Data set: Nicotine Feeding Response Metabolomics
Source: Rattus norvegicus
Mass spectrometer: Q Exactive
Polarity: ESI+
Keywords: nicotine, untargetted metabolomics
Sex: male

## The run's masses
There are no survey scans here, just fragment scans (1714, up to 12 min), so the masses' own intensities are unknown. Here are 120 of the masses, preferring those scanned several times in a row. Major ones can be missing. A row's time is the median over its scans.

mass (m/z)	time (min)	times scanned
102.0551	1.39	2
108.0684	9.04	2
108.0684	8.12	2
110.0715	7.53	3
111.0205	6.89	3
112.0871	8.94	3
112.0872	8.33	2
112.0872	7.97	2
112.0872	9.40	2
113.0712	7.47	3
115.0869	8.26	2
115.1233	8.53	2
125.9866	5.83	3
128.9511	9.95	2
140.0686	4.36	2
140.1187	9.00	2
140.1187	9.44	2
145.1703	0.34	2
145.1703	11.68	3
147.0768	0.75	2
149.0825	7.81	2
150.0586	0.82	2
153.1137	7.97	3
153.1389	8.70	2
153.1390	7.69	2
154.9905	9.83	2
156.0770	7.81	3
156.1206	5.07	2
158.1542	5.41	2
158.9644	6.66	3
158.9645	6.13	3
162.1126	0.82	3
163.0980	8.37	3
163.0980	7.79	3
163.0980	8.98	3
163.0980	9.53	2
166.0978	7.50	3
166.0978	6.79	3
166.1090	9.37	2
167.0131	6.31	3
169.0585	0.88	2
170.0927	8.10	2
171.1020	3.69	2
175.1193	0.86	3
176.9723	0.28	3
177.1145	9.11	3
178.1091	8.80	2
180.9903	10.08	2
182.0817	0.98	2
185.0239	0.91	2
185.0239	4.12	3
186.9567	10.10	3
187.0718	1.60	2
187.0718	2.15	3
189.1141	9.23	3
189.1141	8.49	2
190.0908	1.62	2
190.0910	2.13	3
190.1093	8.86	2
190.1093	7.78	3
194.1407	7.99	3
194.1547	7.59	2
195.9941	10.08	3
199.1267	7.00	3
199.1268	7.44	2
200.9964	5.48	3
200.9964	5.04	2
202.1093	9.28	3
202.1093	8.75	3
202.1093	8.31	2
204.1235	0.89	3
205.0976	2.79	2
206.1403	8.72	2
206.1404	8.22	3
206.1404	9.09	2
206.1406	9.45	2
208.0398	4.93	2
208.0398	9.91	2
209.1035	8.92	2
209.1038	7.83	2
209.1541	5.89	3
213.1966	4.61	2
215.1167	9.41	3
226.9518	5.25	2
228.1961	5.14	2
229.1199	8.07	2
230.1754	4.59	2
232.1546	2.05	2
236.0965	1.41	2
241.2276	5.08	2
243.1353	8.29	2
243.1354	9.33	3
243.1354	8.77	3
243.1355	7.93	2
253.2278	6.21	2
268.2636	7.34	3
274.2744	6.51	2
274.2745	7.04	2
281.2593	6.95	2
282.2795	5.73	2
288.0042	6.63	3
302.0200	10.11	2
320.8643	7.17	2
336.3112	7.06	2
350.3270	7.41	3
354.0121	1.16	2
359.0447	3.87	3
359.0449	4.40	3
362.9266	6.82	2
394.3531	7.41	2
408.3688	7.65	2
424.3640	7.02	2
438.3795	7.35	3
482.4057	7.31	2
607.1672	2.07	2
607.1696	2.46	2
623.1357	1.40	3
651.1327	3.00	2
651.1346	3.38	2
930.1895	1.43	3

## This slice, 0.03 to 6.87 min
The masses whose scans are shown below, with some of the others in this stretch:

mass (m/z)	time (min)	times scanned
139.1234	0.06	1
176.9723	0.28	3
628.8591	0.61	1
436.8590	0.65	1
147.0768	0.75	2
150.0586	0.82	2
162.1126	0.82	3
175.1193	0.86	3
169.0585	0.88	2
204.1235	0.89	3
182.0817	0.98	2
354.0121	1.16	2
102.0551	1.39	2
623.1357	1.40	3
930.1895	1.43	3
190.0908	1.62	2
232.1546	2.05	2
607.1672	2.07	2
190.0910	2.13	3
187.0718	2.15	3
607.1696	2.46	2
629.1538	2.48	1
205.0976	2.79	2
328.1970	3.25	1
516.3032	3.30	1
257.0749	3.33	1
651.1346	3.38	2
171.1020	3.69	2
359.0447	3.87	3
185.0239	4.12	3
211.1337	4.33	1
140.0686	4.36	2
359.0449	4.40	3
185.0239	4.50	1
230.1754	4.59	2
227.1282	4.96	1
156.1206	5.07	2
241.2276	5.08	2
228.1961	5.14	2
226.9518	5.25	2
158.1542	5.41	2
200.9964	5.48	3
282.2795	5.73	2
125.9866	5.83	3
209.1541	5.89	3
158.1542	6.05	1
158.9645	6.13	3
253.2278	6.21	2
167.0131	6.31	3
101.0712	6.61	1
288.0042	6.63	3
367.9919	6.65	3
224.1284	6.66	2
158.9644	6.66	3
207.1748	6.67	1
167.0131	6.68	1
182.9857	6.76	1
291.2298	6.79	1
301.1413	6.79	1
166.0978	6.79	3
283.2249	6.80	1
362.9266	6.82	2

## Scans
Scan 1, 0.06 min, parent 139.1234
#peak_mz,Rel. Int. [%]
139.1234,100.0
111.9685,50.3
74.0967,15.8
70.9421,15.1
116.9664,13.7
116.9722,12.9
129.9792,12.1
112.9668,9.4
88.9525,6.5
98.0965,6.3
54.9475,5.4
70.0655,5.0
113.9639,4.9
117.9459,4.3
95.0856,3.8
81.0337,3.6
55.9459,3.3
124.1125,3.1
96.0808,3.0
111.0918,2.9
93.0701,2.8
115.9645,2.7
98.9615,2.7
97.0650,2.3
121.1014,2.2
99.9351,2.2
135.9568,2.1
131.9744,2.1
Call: Tentative composition C8H15N2+. This spectrum alone may not be enough to confirm it.

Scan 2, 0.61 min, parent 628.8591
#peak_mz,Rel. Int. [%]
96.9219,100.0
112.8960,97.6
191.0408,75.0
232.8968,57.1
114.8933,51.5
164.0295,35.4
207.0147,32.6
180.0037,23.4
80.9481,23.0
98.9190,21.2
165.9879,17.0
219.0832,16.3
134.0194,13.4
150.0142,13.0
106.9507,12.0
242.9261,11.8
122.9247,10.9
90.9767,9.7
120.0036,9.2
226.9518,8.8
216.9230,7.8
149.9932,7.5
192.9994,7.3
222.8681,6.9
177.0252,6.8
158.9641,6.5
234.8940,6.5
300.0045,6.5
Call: Reads as inorganic or metal-containing ion. (p = 0.80)

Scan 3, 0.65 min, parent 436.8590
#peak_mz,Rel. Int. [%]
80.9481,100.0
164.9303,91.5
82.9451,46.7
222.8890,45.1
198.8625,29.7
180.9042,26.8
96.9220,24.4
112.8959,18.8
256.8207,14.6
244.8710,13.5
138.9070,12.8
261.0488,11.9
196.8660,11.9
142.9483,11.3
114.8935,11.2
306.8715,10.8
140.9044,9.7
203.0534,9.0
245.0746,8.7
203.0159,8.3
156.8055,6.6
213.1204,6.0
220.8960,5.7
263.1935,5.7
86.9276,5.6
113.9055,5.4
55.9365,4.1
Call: Reads as inorganic or metal-containing ion. (p = 0.80)

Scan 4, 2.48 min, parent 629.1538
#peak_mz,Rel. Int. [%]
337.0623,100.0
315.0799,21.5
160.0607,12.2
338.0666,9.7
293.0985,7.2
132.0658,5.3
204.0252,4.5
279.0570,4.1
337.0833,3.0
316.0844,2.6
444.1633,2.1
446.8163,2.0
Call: By mass alone: 160.0607 C6H10NO4+, 132.0658 C5H10NO3+.

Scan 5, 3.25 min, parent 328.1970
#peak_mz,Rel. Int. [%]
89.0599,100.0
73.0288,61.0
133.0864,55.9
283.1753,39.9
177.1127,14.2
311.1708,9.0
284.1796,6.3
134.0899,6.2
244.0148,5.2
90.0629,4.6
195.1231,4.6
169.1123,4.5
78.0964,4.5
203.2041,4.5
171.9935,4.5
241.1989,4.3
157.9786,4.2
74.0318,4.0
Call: Likely O=COCCOCCOCCOCCOCCOCCO (C13H26O8, [M+NH4]+). (p = 0.75). Class: Carboxylic acids and derivatives.
Chance of each structure for C13H26O8 [M+NH4]+: O=COCCOCCOCCOCCOCCOCCO 0.75; other 0.25
Peak formulas, by exact mass: 73.0288 C3H5O2+; 89.0599 C4H9O2+ from *CCOCCO; 133.0864 C6H13O3+ from *CCOCCOCCO; 177.1127 C8H17O4+ from *CCOCCOCCOCCO; 195.1231 C8H19O5+ loss of C5H11NO3; 283.1753 C12H27O7+ loss of CH3NO; 311.1708 C13H27O8+ loss of NH3

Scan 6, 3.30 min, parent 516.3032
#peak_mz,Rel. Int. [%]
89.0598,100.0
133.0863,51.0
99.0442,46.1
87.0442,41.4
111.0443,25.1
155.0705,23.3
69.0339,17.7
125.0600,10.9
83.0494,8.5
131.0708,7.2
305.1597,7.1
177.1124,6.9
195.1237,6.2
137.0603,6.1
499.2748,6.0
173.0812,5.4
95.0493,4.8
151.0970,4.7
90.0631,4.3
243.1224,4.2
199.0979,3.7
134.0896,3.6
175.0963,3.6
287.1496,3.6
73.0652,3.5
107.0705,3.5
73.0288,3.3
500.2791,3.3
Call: Tentative composition C22H46NO12+. (p = 0.69).
Chance of each structure for C22H42O12 [M+NH4]+: OCCOCCOCCOCCOC1COC2C(OCCOCCOCCOCCO)COC12 0.28; O=C(CCCCC(=O)OCCOCCOCCOCCO)OCCOCCOCCOCCO 0.06; OCCOCCOCCOCCOCCOC1COC2C(OCCOCCOCCO)COC12 (in silico) 0.03; other 0.63
Peak formulas, by exact mass: 69.0339 C4H5O+; 83.0494 C5H7O+; 87.0442 C4H7O2+; 89.0598 C4H9O2+; 95.0493 C6H7O+; 99.0442 C5H7O2+; 111.0443 C6H7O2+; 125.0600 C7H9O2+; 131.0708 C6H11O3+; 133.0863 C6H13O3+; 137.0603 C8H9O2+; 151.0970 C6H15O4+; 155.0705 C8H11O3+; 173.0812 C8H13O4+; 177.1124 C8H17O4+; 195.1237 C8H19O5+; 243.1224 C12H19O5+; 499.2748 C22H43O12+ loss of NH3

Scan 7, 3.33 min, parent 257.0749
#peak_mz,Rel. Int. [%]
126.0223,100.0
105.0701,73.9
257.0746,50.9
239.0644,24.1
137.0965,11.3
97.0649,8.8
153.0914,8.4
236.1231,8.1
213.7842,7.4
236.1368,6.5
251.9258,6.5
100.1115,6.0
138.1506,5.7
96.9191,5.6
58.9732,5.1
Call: Tentatively Ethylenediaminetriacetic acid, O=C(O)CNCCN(CC(=O)O)CC(=O)O (C8H14N2O6, [M+Na]+). (p = 0.66). Class: Carboxylic acids and derivatives. This ion alone may not settle the call.
Peak formulas, by exact mass: 97.0649 C6H9O+ loss of C2H5N2NaO5; 100.1115 C6H14N+ loss of C2NNaO6; 105.0701 C8H9+; 239.0644 C8H12N2NaO5+ loss of H2O; 257.0746 C8H14N2NaO6+ precursor

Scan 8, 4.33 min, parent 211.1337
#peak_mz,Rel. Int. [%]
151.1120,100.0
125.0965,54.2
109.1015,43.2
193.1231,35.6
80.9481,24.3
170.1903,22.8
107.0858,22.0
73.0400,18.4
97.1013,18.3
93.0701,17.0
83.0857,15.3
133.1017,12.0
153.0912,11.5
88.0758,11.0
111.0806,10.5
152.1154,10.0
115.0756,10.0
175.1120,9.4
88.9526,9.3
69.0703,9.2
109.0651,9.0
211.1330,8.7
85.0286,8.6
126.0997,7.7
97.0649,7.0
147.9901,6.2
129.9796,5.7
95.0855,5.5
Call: Likely formula C12H18O3 ([M+H]+, ion C12H19O3+). (p = 0.86).
Peak formulas, by exact mass: 69.0703 C5H9+ loss of C7H10O3; 83.0857 C6H11+ loss of C6H8O3; 85.0286 C4H5O2+ loss of C8H14O; 93.0701 C7H9+ loss of C5H10O3; 95.0855 C7H11+ loss of C5H8O3; 97.0649 C6H9O+ loss of C6H10O2; 97.1013 C7H13+ loss of C5H6O3; 107.0858 C8H11+ loss of C4H8O3; 109.0651 C7H9O+ loss of C5H10O2; 109.1015 C8H13+ loss of C4H6O3; 111.0806 C7H11O+ loss of C5H8O2; 115.0756 C6H11O2+ loss of C6H8O; 125.0965 C8H13O+ loss of C4H6O2; 133.1017 C10H13+ loss of C2H6O3; 151.1120 C10H15O+ loss of C2H4O2; 153.0912 C9H13O2+ loss of C3H6O; 175.1120 C12H15O+ loss of 2 H2O; 193.1231 C12H17O2+ loss of H2O; 211.1330 C12H19O3+ precursor

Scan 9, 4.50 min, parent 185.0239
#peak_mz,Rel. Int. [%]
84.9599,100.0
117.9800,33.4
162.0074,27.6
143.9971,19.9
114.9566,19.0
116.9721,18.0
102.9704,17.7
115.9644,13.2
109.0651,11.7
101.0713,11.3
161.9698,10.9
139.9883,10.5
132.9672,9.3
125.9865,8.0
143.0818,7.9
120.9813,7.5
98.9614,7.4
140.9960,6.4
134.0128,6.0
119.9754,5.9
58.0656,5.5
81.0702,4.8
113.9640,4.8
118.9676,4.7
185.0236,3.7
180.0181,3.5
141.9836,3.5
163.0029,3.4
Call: Reads as inorganic or metal-containing ion. (p = 0.80)

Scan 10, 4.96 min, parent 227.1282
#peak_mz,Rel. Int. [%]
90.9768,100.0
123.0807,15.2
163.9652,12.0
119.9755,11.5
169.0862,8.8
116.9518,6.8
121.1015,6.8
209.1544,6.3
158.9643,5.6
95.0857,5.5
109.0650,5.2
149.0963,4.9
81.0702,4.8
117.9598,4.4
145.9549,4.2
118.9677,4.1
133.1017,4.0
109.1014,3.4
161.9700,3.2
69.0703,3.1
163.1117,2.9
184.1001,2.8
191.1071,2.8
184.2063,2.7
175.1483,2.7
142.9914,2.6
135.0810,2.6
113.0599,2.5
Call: Tentative composition C12H19O4+. This spectrum alone may not be enough to confirm it. Some main peaks are unassigned, so the spectrum may be mixed.

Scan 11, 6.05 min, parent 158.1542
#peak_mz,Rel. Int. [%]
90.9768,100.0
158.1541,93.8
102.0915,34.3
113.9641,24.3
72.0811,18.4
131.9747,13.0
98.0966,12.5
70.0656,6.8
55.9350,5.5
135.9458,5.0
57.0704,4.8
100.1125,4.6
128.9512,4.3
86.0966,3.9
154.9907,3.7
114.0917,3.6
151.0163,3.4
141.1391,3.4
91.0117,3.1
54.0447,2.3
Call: Likely formula C9H19NO ([M+H]+, ion C9H20NO+).

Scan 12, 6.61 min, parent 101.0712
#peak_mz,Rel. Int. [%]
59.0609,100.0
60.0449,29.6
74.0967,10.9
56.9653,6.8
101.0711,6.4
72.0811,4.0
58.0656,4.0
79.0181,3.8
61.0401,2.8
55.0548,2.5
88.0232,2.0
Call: Likely formula C4H8N2O ([M+H]+, ion C4H9N2O+). (p = 0.80).
Chance of each structure for C4H8N2O [M+H]+: N-(1-aminoethenyl)acetamide, C=C(N)NC(C)=O 0.19; N-(methyliminomethyl)acetamide, CN=CNC(C)=O 0.07; other 0.74
Peak formulas, by exact mass: 59.0609 C2H7N2+ loss of C2H2O; 60.0449 C2H6NO+ loss of C2H3N; 101.0711 C4H9N2O+ precursor

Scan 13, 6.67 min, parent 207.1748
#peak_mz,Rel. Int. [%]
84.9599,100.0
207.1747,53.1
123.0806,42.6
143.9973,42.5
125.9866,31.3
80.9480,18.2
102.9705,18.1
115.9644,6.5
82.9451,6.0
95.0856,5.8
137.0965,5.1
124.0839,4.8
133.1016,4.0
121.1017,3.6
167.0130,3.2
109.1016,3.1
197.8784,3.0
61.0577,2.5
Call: The ion is C14H23O+. A better scan would help confirm this. Some main peaks are unassigned, so the spectrum may be mixed.

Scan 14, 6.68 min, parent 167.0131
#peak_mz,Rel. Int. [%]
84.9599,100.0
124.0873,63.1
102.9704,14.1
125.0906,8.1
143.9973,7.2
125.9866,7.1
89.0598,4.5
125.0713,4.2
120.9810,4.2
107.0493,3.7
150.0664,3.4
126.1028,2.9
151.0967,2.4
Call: Likely calcium adduct ion: CaC5H7N2O2+. (p = 0.89)

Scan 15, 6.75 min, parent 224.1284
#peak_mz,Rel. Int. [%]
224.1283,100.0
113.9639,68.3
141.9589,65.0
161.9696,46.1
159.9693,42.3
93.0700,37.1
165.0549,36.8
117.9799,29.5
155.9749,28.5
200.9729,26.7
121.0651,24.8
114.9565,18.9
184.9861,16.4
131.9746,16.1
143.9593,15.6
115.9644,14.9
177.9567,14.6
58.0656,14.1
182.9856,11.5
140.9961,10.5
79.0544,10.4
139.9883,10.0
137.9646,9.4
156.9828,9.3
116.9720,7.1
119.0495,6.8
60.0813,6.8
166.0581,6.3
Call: Tentative composition C12H18NO3+. This spectrum alone may not be enough to confirm it. Some main peaks are unassigned, so the spectrum may be mixed.

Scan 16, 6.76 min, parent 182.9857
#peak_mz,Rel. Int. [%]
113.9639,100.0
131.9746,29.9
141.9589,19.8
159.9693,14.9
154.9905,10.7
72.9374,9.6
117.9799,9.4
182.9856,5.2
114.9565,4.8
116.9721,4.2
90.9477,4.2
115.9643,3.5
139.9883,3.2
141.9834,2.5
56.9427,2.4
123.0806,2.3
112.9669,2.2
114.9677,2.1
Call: Reads as inorganic or metal-containing ion. (p = 0.80)

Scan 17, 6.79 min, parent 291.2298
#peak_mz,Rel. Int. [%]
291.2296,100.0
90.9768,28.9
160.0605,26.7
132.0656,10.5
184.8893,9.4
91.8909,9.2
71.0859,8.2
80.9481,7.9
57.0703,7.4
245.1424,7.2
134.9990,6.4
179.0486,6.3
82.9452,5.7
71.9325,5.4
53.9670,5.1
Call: The ion is C17H32NaO2+. This ion alone may not settle the call.

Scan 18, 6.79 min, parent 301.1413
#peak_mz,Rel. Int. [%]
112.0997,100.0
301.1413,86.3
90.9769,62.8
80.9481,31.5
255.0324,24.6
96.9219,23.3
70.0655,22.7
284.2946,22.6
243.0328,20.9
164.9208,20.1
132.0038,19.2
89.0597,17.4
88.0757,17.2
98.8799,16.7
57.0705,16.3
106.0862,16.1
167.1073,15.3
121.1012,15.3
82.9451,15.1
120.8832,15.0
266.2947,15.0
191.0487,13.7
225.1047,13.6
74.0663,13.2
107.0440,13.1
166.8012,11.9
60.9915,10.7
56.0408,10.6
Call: By mass alone: 167.1073 C10H15O2+, 121.1012 C9H13+, 106.0862 C4H12NO2+, 89.0597 C4H9O2+, 88.0757 C4H10NO+, 70.0655 C4H8N+, 57.0705 C4H9+.

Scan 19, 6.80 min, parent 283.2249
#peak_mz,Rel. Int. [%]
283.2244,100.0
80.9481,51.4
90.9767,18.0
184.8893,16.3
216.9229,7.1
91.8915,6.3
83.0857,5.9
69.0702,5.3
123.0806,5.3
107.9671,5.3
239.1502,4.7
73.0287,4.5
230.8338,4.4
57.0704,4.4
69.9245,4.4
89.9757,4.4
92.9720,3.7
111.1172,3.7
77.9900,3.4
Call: Reads as inorganic or metal-containing ion. A better scan would help confirm this. (p = 0.78)

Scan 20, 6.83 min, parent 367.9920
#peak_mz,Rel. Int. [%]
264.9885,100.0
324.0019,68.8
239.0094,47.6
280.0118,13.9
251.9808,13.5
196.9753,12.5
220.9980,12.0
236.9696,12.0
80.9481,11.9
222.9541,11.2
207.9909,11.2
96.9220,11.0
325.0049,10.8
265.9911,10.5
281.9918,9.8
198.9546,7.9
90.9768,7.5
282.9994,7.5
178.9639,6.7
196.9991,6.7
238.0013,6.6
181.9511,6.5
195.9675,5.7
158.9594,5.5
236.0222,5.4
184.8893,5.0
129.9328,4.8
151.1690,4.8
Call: Reads as metal adduct ion. (p = 0.78)

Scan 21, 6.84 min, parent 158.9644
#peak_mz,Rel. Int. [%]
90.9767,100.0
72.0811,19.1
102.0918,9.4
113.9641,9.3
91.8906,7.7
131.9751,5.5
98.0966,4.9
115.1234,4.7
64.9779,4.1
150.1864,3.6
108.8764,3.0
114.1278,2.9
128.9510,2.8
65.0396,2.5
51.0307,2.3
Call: Reads as salt cluster ion. A better scan would help confirm this. (p = 0.78)

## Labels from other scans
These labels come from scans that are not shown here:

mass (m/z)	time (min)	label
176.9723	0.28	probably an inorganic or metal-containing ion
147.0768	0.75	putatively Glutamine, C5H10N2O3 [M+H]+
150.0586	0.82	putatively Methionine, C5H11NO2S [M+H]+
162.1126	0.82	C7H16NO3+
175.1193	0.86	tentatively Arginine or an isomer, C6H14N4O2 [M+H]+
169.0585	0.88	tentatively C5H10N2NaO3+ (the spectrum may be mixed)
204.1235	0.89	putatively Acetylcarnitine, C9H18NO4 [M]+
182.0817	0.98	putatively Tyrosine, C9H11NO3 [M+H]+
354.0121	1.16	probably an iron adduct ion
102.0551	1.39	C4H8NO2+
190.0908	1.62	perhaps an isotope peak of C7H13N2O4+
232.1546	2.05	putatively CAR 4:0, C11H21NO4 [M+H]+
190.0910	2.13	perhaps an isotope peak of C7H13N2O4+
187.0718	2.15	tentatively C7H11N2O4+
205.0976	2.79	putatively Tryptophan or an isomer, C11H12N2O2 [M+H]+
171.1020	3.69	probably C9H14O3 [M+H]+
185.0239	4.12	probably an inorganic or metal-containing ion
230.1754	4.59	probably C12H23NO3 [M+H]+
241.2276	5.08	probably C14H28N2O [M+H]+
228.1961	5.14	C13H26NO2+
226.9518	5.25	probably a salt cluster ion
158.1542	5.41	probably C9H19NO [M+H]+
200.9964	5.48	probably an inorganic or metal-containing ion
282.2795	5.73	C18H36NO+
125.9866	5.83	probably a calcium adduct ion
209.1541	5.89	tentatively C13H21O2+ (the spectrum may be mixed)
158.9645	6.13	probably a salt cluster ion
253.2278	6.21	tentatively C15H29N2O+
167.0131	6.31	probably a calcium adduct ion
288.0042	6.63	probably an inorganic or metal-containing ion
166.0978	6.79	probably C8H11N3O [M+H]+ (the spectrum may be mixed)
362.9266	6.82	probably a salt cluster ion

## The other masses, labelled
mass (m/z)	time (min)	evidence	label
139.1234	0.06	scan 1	tentatively C8H15N2+
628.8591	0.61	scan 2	probably an inorganic or metal-containing ion
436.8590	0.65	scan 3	probably an inorganic or metal-containing ion
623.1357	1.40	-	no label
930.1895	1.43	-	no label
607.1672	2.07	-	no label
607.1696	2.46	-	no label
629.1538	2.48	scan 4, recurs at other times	no label (perhaps background, or a peak's tail)
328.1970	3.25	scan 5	likely O=COCCOCCOCCOCCOCCOCCO, C13H26O8 [M+NH4]+, usually a lab contaminant
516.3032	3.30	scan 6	tentatively C22H46NO12+
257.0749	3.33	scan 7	tentatively Ethylenediaminetriacetic acid, C8H14N2O6 [M+Na]+
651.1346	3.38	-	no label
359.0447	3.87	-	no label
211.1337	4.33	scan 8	probably C12H18O3 [M+H]+
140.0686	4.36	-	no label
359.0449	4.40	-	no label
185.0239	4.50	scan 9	probably an inorganic or metal-containing ion
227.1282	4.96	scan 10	tentatively C12H19O4+ (the spectrum may be mixed)
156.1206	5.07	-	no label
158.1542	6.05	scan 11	probably C9H19NO [M+H]+
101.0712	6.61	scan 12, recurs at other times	probably C4H8N2O [M+H]+ (perhaps background, or a peak's tail)
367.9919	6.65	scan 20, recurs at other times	probably a metal adduct ion (perhaps background, or a peak's tail)
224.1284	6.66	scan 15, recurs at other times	tentatively C12H18NO3+ (the spectrum may be mixed) (perhaps background, or a peak's tail)
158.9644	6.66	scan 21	probably a salt cluster ion
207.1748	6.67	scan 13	probably C14H23O+ (the spectrum may be mixed)
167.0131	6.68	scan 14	probably a calcium adduct ion
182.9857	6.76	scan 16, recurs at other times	probably an inorganic or metal-containing ion (perhaps background, or a peak's tail)
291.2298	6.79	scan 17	probably C17H32NaO2+
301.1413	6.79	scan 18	no label
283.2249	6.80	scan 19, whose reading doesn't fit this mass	no label